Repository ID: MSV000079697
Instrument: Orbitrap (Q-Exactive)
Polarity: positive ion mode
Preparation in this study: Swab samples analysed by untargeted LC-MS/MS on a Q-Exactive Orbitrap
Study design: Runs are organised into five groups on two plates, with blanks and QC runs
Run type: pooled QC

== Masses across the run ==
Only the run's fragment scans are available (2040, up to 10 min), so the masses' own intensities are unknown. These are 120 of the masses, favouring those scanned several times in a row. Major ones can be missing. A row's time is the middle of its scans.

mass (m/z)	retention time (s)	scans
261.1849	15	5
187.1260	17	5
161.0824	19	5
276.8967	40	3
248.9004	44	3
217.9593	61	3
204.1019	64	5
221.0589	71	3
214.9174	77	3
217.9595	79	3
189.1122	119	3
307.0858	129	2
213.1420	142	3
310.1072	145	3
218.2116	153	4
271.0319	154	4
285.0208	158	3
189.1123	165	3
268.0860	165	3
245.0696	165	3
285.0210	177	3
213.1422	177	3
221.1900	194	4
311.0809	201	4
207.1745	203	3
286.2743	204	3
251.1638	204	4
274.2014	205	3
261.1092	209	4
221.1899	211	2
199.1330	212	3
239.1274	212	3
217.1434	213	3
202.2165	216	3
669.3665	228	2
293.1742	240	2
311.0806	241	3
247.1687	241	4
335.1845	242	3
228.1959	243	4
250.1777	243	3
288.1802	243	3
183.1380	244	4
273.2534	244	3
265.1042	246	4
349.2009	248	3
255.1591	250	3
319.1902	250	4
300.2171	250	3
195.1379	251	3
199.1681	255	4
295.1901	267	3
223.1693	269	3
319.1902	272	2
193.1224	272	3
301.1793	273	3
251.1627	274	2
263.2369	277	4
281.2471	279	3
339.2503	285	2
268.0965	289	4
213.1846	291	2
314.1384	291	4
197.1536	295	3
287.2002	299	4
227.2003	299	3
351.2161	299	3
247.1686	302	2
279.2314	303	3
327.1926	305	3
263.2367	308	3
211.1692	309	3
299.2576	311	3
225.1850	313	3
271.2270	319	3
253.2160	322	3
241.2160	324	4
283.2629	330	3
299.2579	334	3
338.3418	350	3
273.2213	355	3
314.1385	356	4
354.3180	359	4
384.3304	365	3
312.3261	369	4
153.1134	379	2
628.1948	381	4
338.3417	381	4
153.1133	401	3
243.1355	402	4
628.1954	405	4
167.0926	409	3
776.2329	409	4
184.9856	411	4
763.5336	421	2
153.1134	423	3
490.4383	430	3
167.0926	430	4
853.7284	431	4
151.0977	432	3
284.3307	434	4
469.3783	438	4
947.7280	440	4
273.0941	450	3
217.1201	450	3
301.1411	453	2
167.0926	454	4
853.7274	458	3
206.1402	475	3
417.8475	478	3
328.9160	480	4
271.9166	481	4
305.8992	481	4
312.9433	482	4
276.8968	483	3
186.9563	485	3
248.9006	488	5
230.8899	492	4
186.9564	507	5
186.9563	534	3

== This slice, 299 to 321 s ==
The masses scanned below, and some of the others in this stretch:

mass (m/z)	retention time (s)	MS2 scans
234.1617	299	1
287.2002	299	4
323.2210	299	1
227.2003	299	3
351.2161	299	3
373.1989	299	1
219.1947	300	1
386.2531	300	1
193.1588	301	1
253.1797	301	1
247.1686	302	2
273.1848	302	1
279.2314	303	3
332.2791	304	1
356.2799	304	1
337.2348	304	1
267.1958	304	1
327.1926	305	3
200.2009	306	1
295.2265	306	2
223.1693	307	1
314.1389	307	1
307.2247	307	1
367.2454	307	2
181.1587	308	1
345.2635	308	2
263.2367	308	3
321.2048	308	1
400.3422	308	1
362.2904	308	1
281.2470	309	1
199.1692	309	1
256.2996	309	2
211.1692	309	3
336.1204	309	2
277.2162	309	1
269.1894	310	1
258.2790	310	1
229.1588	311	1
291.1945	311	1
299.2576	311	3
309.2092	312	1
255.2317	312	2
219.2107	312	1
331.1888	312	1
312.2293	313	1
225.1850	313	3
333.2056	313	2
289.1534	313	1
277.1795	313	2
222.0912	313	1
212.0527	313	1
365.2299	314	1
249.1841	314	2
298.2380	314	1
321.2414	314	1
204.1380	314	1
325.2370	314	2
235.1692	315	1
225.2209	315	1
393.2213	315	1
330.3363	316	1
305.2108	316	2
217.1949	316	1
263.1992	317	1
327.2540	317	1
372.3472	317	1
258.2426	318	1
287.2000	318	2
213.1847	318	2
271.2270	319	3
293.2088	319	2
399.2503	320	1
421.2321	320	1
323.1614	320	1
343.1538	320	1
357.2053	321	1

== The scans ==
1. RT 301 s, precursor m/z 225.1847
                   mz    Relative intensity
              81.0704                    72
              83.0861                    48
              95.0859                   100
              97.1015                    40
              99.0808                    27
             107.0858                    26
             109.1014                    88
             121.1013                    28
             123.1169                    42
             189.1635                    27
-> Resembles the [M+H]+ spectrum of FA 20:2 (m/z 309.2788); the precursor differs by -C6H12. Likely C14H24O2, observed as [M+H]+. Suggests C6H12 fewer (shorter chain). The link is tentative.
Peak formulas, by exact mass:
81.0704 = C6H9+
83.0861 = C6H11+
95.0859 = C7H11+
97.1015 = C7H13+
99.0808 = C6H11O+
107.0858 = C8H11+
109.1014 = C8H13+
123.1169 = C9H15+
189.1635 = C14H21+

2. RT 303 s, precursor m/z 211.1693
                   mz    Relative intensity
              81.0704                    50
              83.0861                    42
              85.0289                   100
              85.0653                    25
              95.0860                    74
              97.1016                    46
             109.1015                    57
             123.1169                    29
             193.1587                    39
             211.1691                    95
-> The ion is C13H23O2+. Confidence 0.99.
Peak formulas, by exact mass:
81.0704 = C6H9+
83.0861 = C6H11+
85.0289 = C4H5O2+
85.0653 = C5H9O+
95.0860 = C7H11+
97.1016 = C7H13+
109.1015 = C8H13+
123.1169 = C9H15+
193.1587 = C13H21O+
211.1691 = C13H23O2+ (precursor)

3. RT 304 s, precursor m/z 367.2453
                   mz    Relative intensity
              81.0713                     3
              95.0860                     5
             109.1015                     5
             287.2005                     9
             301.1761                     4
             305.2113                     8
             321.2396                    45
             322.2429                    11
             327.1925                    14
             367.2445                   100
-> Likely bempedoic acid, CC(C)(CCCCCC(O)CCCCCC(C)(C)C(=O)O)C(=O)O or a close isomer (C19H36O5, [M+Na]+). A better scan would help confirm this. Confidence 0.81.
Peak formulas, by exact mass:
95.0860 = C7H11+
109.1015 = C8H13+
321.2396 = C18H34NaO3+
367.2445 = C19H36NaO5+ (precursor)

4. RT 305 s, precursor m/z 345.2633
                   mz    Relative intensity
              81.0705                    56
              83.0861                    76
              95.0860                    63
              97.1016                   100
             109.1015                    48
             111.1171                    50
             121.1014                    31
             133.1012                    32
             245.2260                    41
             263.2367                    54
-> Elutes with scan 3, and together they fit one molecule, C19H36O5, as [M+Na]+ there and [M+H]+ here. That would make the ion C19H37O5+.
Peak formulas, by exact mass:
81.0705 = C6H9+
83.0861 = C6H11+
95.0860 = C7H11+
97.1016 = C7H13+
109.1015 = C8H13+
111.1171 = C8H15+
133.1012 = C10H13+
245.2260 = C18H29+
263.2367 = C18H31O+
Possible structures for C19H36O5 [M+H]+ (probability):
bempedoic acid, CC(C)(CCCCCC(O)CCCCCC(C)(C)C(=O)O)C(=O)O: 0.48
something else: 0.52

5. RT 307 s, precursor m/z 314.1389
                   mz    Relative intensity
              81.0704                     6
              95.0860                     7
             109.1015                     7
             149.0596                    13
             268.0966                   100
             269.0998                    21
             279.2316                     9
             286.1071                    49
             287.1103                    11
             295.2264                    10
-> Likely Coumarin 314, CCOC(=O)c1cc2cc3c4c(c2oc1=O)CCCN4CCC3 (C18H19NO4, [M+H]+). Confidence 0.90. Class: Coumarins and derivatives.
Peak formulas, by exact mass:
81.0704 = C6H9+
95.0860 = C7H11+
109.1015 = C8H13+
149.0596 = C9H9O2+
268.0966 = C16H14NO3+
286.1071 = C16H16NO4+
Possible structures for C18H19NO4 [M+H]+ (probability):
Coumarin 314, CCOC(=O)c1cc2cc3c4c(c2oc1=O)CCCN4CCC3: 0.90
something else: 0.10

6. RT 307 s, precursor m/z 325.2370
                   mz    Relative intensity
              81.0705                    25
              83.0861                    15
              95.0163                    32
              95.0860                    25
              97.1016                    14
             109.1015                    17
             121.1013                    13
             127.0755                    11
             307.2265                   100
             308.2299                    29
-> C19H33O4+; most likely C19H32O4 as [M+H]+. No structure assigned. Confidence 0.73.
Peak formulas, by exact mass:
81.0705 = C6H9+
83.0861 = C6H11+
95.0860 = C7H11+
97.1016 = C7H13+
109.1015 = C8H13+
127.0755 = C7H11O2+
307.2265 = C19H31O3+

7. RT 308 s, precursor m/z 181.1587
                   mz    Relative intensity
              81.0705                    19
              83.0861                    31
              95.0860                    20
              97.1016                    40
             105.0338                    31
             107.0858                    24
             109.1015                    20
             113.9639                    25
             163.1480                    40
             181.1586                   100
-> The ion is C12H21O+. Confidence 1.00.
Peak formulas, by exact mass:
81.0705 = C6H9+
83.0861 = C6H11+
95.0860 = C7H11+
97.1016 = C7H13+
107.0858 = C8H11+
109.1015 = C8H13+
163.1480 = C12H19+
181.1586 = C12H21O+ (precursor)

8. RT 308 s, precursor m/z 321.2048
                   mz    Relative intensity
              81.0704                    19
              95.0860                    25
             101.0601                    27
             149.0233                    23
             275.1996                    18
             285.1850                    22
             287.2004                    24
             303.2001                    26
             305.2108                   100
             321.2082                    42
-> Best ion formula, uncertain: C19H29O4+.

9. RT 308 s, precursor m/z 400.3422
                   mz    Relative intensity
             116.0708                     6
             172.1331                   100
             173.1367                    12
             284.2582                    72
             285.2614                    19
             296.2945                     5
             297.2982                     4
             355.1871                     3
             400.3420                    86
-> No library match. Ranked ion formulas (unconfirmed): C23H46NO4+ 0.89. Assuming C23H46NO4+: assigned ions: 296.2945 C19H38NO+, 284.2582 C17H34NO2+, 172.1331 C9H18NO2+, 116.0708 C5H10NO2+.

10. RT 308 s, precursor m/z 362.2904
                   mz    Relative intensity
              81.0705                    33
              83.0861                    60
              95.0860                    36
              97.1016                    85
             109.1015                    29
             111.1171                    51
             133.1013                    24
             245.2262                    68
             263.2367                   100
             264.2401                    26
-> Elutes with scan 3, and together they fit one molecule, C19H36O5, as [M+Na]+ there and [M+NH4]+ here. The ion is then C19H40NO5+.
Peak formulas, by exact mass:
81.0705 = C6H9+
83.0861 = C6H11+
95.0860 = C7H11+
97.1016 = C7H13+
109.1015 = C8H13+
111.1171 = C8H15+
133.1013 = C10H13+
245.2262 = C18H29+
263.2367 = C18H31O+

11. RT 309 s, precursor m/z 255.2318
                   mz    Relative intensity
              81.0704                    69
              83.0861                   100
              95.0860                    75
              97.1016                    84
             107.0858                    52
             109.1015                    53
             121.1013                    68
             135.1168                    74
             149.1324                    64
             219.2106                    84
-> The ion is C16H31O2+. Confidence 1.00. Class: Fatty Acyls.
Peak formulas, by exact mass:
81.0704 = C6H9+
83.0861 = C6H11+
95.0860 = C7H11+
97.1016 = C7H13+
107.0858 = C8H11+
109.1015 = C8H13+
135.1168 = C10H15+
219.2106 = C16H27+

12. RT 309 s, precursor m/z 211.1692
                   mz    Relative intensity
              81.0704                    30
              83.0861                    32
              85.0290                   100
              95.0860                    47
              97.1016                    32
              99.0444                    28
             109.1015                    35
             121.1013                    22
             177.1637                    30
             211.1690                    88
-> C13H23O2+; most likely C13H22O2 as [M+H]+. No structure assigned. Confidence 0.75.
Peak formulas, by exact mass:
81.0704 = C6H9+
83.0861 = C6H11+
85.0290 = C4H5O2+
95.0860 = C7H11+
97.1016 = C7H13+
99.0444 = C5H7O2+
109.1015 = C8H13+
211.1690 = C13H23O2+ (precursor)

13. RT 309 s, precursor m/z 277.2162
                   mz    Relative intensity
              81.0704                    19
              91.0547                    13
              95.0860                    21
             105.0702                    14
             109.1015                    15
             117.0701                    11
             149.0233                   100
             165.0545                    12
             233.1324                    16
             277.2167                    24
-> The ion is C18H29O2+. A better scan would help confirm this.

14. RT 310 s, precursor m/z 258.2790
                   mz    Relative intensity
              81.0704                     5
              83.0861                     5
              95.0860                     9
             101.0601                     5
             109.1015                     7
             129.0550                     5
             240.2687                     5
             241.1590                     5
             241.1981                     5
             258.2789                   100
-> Best ion formula, uncertain: C16H36NO+.

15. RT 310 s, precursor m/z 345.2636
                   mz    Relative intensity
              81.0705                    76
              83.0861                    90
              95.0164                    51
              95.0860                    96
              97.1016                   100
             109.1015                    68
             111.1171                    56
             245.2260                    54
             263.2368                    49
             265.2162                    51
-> Comes out with scan 3, and the two masses fit one molecule, C19H36O5, as [M+Na]+ there and [M+H]+ here. That would make the ion C19H37O5+.
Peak formulas, by exact mass:
81.0705 = C6H9+
83.0861 = C6H11+
95.0860 = C7H11+
97.1016 = C7H13+
109.1015 = C8H13+
111.1171 = C8H15+
245.2260 = C18H29+
263.2368 = C18H31O+
265.2162 = C17H29O2+
Possible structures for C19H36O5 [M+H]+ (probability):
bempedoic acid, CC(C)(CCCCCC(O)CCCCCC(C)(C)C(=O)O)C(=O)O: 0.47
something else: 0.53

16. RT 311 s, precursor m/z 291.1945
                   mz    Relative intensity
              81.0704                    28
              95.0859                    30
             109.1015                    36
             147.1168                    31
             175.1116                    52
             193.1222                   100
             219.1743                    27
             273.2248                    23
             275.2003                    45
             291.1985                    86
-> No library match. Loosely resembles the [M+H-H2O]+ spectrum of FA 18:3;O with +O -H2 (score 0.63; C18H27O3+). Ranked ion formulas (unconfirmed): C18H27O3+ 0.77. Assuming C18H27O3+: peaks explained: 219.1743 C15H23O+, 193.1222 C12H17O2+, 175.1116 C12H15O+, 147.1168 C11H15+, 109.1015 C8H13+, 95.0859 C7H11+, 81.0704 C6H9+.

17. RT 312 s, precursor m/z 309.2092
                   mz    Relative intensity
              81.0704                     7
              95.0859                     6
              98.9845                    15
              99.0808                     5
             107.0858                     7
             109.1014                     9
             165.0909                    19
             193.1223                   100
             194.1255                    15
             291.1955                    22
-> The ion is C15H33O4S+. This ion alone may not settle the call. Some main peaks are unassigned, so the spectrum may be mixed.

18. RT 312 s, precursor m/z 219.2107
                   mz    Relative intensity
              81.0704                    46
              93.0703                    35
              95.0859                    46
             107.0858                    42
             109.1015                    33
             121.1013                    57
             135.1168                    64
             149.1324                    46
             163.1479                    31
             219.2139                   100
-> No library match. Ranked ion formulas (unconfirmed): C16H27+ 0.90. Assuming C16H27+: peaks explained: 163.1479 C12H19+, 149.1324 C11H17+, 135.1168 C10H15+, 109.1015 C8H13+, 107.0858 C8H11+, 95.0859 C7H11+, 93.0703 C7H9+, 81.0704 C6H9+. Losses from the precursor: C4H8 to 163.1479.

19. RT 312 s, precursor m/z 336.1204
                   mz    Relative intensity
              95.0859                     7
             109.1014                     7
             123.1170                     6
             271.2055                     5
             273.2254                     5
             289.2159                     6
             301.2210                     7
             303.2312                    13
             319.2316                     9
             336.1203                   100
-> Comes out with scan 5, and the two masses fit one molecule, C18H19NO4, as [M+H]+ there and [M+Na]+ here. The ion is then C18H19NNaO4+.

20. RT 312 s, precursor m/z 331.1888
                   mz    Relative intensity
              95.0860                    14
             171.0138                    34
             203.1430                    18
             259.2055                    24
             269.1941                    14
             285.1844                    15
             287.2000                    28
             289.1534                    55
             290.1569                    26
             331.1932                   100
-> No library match. No confident formula. Losses from the precursor: CO2 to 287.2000, CH2O2 to 285.1844. Fragments with one fitting formula: 95.0860 C7H11+.

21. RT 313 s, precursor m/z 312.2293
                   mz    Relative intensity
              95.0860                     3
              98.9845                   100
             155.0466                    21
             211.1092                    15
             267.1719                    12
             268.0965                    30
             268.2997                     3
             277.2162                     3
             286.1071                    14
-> C14H35NO4P+; most likely C14H31O4P as [M+NH4]+. No structure assigned. Confidence 0.70. Class: Organic phosphoric acids and derivatives.
Peak formulas, by exact mass:
98.9845 = H4O4P+
155.0466 = C4H12O4P+
211.1092 = C8H20O4P+
267.1719 = C12H28O4P+

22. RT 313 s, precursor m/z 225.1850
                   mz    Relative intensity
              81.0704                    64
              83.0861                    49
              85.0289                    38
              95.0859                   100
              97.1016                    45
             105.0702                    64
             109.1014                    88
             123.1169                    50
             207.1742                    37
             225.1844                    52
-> The ion is C14H25O2+. Confidence 0.99.
Peak formulas, by exact mass:
81.0704 = C6H9+
83.0861 = C6H11+
85.0289 = C4H5O2+
95.0859 = C7H11+
97.1016 = C7H13+
105.0702 = C8H9+
109.1014 = C8H13+
123.1169 = C9H15+
207.1742 = C14H23O+
225.1844 = C14H25O2+ (precursor)

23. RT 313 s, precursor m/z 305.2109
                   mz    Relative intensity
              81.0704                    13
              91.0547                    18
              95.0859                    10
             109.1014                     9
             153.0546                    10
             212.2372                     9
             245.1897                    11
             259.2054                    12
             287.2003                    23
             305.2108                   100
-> The ion is C19H29O3+. Confidence 1.00.
Peak formulas, by exact mass:
81.0704 = C6H9+
91.0547 = C7H7+
95.0859 = C7H11+
109.1014 = C8H13+
153.0546 = C8H9O3+
245.1897 = C17H25O+
259.2054 = C18H27O+
287.2003 = C19H27O2+
305.2108 = C19H29O3+ (precursor)

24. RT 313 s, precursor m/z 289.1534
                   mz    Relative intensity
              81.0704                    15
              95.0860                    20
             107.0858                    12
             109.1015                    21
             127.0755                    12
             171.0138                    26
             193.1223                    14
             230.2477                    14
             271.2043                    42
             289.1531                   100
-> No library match. No confident formula. Fragments with one fitting formula: 109.1015 C8H13+, 107.0858 C8H11+, 95.0860 C7H11+, 81.0704 C6H9+.

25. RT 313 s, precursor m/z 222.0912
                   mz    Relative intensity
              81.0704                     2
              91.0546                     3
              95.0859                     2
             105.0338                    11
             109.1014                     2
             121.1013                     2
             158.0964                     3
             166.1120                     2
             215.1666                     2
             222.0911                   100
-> The ion is C15H12NO+.

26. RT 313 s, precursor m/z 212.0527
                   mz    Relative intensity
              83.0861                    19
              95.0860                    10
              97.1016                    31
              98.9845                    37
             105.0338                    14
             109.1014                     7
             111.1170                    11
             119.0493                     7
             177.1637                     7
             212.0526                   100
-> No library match. No confident formula.

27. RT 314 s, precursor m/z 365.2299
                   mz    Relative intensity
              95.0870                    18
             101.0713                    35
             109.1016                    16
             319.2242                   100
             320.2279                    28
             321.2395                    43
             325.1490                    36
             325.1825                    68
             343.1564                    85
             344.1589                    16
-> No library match. No confident formula. Losses from the precursor: CH2O2 to 319.2242. Fragments with one fitting formula: 109.1016 C8H13+, 101.0713 C4H9N2O+.

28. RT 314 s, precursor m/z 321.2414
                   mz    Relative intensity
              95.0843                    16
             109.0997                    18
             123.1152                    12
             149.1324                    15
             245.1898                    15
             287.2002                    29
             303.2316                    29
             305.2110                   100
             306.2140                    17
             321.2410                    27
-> Best ion formula, uncertain: C20H33O3+. A better scan would help confirm this. Confidence 0.84.
Peak formulas, by exact mass:
149.1324 = C11H17+
245.1898 = C17H25O+
287.2002 = C19H27O2+
303.2316 = C20H31O2+
305.2110 = C19H29O3+
321.2410 = C20H33O3+ (precursor)

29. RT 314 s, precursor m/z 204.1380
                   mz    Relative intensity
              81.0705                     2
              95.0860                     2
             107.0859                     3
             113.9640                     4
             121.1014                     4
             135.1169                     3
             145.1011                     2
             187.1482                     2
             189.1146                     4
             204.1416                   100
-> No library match. No confident formula. Fragments with one fitting formula: 145.1011 C11H13+, 135.1169 C10H15+, 107.0859 C8H11+, 95.0860 C7H11+, 81.0705 C6H9+.

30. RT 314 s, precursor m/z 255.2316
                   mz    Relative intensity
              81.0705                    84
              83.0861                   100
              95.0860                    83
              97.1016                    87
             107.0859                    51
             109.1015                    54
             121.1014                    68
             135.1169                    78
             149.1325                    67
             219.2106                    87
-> The ion is C16H31O2+. Confidence 1.00. Class: Fatty Acyls.
Peak formulas, by exact mass:
81.0705 = C6H9+
83.0861 = C6H11+
95.0860 = C7H11+
97.1016 = C7H13+
107.0859 = C8H11+
109.1015 = C8H13+
135.1169 = C10H15+
219.2106 = C16H27+

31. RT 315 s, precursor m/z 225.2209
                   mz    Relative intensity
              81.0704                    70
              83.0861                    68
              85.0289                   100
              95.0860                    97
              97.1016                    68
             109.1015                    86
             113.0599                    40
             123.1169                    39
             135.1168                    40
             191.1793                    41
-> The ion is C15H29O+. Confidence 0.99.
Peak formulas, by exact mass:
81.0704 = C6H9+
83.0861 = C6H11+
95.0860 = C7H11+
97.1016 = C7H13+
109.1015 = C8H13+
123.1169 = C9H15+
191.1793 = C14H23+

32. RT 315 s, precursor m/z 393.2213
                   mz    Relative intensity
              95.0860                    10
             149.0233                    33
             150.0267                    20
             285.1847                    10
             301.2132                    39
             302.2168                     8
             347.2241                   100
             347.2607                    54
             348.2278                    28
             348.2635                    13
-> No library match. No confident formula. Fragments with one fitting formula: 95.0860 C7H11+.

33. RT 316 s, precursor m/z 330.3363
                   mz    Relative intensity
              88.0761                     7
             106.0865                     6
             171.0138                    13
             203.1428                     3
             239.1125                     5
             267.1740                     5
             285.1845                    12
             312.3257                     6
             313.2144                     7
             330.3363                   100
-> Best ion formula, uncertain: C20H44NO2+.

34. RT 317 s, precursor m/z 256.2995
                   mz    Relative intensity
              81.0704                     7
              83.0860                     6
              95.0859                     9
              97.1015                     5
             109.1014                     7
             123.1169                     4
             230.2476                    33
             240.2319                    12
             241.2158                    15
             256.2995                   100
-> The ion is C17H38N+. A better scan would help confirm this.

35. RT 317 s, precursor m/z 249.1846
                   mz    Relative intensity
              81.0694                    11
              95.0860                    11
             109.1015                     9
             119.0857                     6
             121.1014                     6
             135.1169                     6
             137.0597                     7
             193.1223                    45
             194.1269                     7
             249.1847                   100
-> Ion C16H25O2+; neutral C16H24O2, RDBE 5; structure open.
Peak formulas, by exact mass:
81.0694 = C6H9+
95.0860 = C7H11+
109.1015 = C8H13+
119.0857 = C9H11+
135.1169 = C10H15+
137.0597 = C8H9O2+
193.1223 = C12H17O2+
249.1847 = C16H25O2+ (precursor)

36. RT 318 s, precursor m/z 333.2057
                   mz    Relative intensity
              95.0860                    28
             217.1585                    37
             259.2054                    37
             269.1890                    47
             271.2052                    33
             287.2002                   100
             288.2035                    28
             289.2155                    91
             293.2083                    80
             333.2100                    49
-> C20H29O4+; most likely C20H28O4 as [M+H]+. No structure assigned. Confidence 0.92.
Peak formulas, by exact mass:
95.0860 = C7H11+
217.1585 = C15H21O+
259.2054 = C18H27O+
271.2052 = C19H27O+
287.2002 = C19H27O2+
333.2100 = C20H29O4+ (precursor)

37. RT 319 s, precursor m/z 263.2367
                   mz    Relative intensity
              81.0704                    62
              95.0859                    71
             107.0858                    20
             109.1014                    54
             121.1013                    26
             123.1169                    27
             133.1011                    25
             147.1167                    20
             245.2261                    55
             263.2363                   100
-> The ion is C18H31O+. Confidence 1.00. Class: Fatty Acyls.
Peak formulas, by exact mass:
81.0704 = C6H9+
95.0859 = C7H11+
107.0858 = C8H11+
109.1014 = C8H13+
123.1169 = C9H15+
133.1011 = C10H13+
147.1167 = C11H15+
245.2261 = C18H29+
263.2363 = C18H31O+ (precursor)

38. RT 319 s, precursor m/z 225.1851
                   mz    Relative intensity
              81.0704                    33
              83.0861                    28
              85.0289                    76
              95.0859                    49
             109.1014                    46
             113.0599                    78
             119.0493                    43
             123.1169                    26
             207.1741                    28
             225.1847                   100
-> The ion is C14H25O2+. Confidence 0.99.
Peak formulas, by exact mass:
81.0704 = C6H9+
83.0861 = C6H11+
85.0289 = C4H5O2+
95.0859 = C7H11+
109.1014 = C8H13+
113.0599 = C6H9O2+
123.1169 = C9H15+
207.1741 = C14H23O+
225.1847 = C14H25O2+ (precursor)

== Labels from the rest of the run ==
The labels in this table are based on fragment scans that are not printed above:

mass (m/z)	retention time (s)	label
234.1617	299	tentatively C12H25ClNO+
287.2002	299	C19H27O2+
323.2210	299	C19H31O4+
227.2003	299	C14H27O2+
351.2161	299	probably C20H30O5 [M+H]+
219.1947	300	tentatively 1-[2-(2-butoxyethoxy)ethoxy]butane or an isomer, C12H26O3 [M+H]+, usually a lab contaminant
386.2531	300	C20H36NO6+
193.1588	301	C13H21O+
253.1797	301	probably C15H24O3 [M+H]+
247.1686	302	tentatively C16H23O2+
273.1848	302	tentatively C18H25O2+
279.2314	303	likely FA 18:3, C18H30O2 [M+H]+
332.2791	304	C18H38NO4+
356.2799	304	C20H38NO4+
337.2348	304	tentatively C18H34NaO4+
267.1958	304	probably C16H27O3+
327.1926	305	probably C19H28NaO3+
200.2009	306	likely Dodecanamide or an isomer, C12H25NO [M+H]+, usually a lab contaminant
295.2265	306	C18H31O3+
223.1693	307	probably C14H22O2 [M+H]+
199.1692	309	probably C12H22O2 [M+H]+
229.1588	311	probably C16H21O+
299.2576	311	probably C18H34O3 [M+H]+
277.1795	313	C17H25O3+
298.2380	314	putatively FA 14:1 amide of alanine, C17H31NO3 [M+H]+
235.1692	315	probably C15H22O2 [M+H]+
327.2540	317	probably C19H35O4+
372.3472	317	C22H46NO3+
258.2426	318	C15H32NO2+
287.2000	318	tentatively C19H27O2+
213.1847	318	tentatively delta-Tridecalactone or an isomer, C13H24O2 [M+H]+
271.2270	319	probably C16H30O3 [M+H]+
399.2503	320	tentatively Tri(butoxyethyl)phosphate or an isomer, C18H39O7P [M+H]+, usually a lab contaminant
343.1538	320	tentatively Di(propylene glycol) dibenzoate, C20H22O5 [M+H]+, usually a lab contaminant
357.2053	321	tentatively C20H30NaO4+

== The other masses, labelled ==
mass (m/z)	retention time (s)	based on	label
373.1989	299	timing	probably [M+Na]+ of the molecule that gives 351.2161 (C20H30O5)
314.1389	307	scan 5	likely Coumarin 314, C18H19NO4 [M+H]+, usually a lab contaminant
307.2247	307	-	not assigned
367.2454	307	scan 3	likely bempedoic acid or an isomer, C19H36O5 [M+Na]+
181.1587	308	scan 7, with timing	probably [M+H-H2O]+ of the molecule that gives 199.1692 (C12H22O2)
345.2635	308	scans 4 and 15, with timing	probably [M+H]+ of the molecule that gives 367.2454 (likely bempedoic acid or an isomer)
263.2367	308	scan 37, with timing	probably [M+H-2H2O]+ of the molecule that gives 299.2576 (C18H34O3)
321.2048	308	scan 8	tentatively C19H29O4+
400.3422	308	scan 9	not assigned
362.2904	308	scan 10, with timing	probably [M+NH4]+ of the molecule that gives 367.2454 (likely bempedoic acid or an isomer)
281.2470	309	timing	probably [M+H-H2O]+ of the molecule that gives 299.2576 (C18H34O3)
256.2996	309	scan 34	probably C17H38N+
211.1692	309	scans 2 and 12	probably C13H22O2 [M+H]+
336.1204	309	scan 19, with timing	probably [M+Na]+ of the molecule that gives 314.1389 (likely Coumarin 314), usually a lab contaminant
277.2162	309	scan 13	probably C18H29O2+
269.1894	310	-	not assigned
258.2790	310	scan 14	tentatively C16H36NO+
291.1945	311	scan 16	not assigned
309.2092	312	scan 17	probably C15H33O4S+ (the spectrum may be mixed)
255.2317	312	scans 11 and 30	C16H31O2+
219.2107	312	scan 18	not assigned
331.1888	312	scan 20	not assigned
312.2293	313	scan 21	probably C14H31O4P [M+NH4]+
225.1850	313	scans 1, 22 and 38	probably C14H24O2 [M+H]+
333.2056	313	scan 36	probably C20H28O4 [M+H]+
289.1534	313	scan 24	not assigned
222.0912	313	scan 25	probably C15H12NO+
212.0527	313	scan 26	not assigned
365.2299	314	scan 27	not assigned
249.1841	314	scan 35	C16H25O2+
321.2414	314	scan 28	tentatively C20H33O3+
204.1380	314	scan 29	not assigned
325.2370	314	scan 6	probably C19H32O4 [M+H]+
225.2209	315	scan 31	C15H29O+
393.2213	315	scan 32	not assigned
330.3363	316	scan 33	tentatively C20H44NO2+
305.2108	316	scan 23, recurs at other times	C19H29O3+ (perhaps background, or a peak's tail)
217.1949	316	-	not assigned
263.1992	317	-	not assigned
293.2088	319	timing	probably [M+Na]+ of the molecule that gives 271.2270 (C16H30O3)
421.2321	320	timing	probably [M+Na]+ of the molecule that gives 399.2503 (tentatively Tri(butoxyethyl)phosphate or an isomer), usually a lab contaminant
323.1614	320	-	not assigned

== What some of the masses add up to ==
- At 299 s, 2 masses probably come from one molecule, C20H30O5: 351.2161 [M+H]+ and 373.1989 [M+Na]+.
- At 307 s, 2 masses probably come from one molecule, likely Coumarin 314 (C18H19NO4), usually a lab contaminant: 314.1389 [M+H]+ and 336.1204 [M+Na]+.
- At 307 s, 3 masses probably come from one molecule, likely bempedoic acid or an isomer (C19H36O5): 367.2454 [M+Na]+, 345.2635 [M+H]+ and 362.2904 [M+NH4]+.
- At 309 s, 2 masses probably come from one molecule, C12H22O2: 199.1692 [M+H]+ and 181.1587 [M+H-H2O]+.
- At 311 s, 3 masses probably come from one molecule, C18H34O3: 299.2576 [M+H]+, 281.2470 [M+H-H2O]+ and 263.2367 [M+H-2H2O]+.
- At 319 s, 2 masses probably come from one molecule, C16H30O3: 271.2270 [M+H]+ and 293.2088 [M+Na]+.
- At 320 s, 2 masses probably come from one molecule, tentatively Tri(butoxyethyl)phosphate or an isomer (C18H39O7P), usually a lab contaminant: 399.2503 [M+H]+ and 421.2321 [M+Na]+.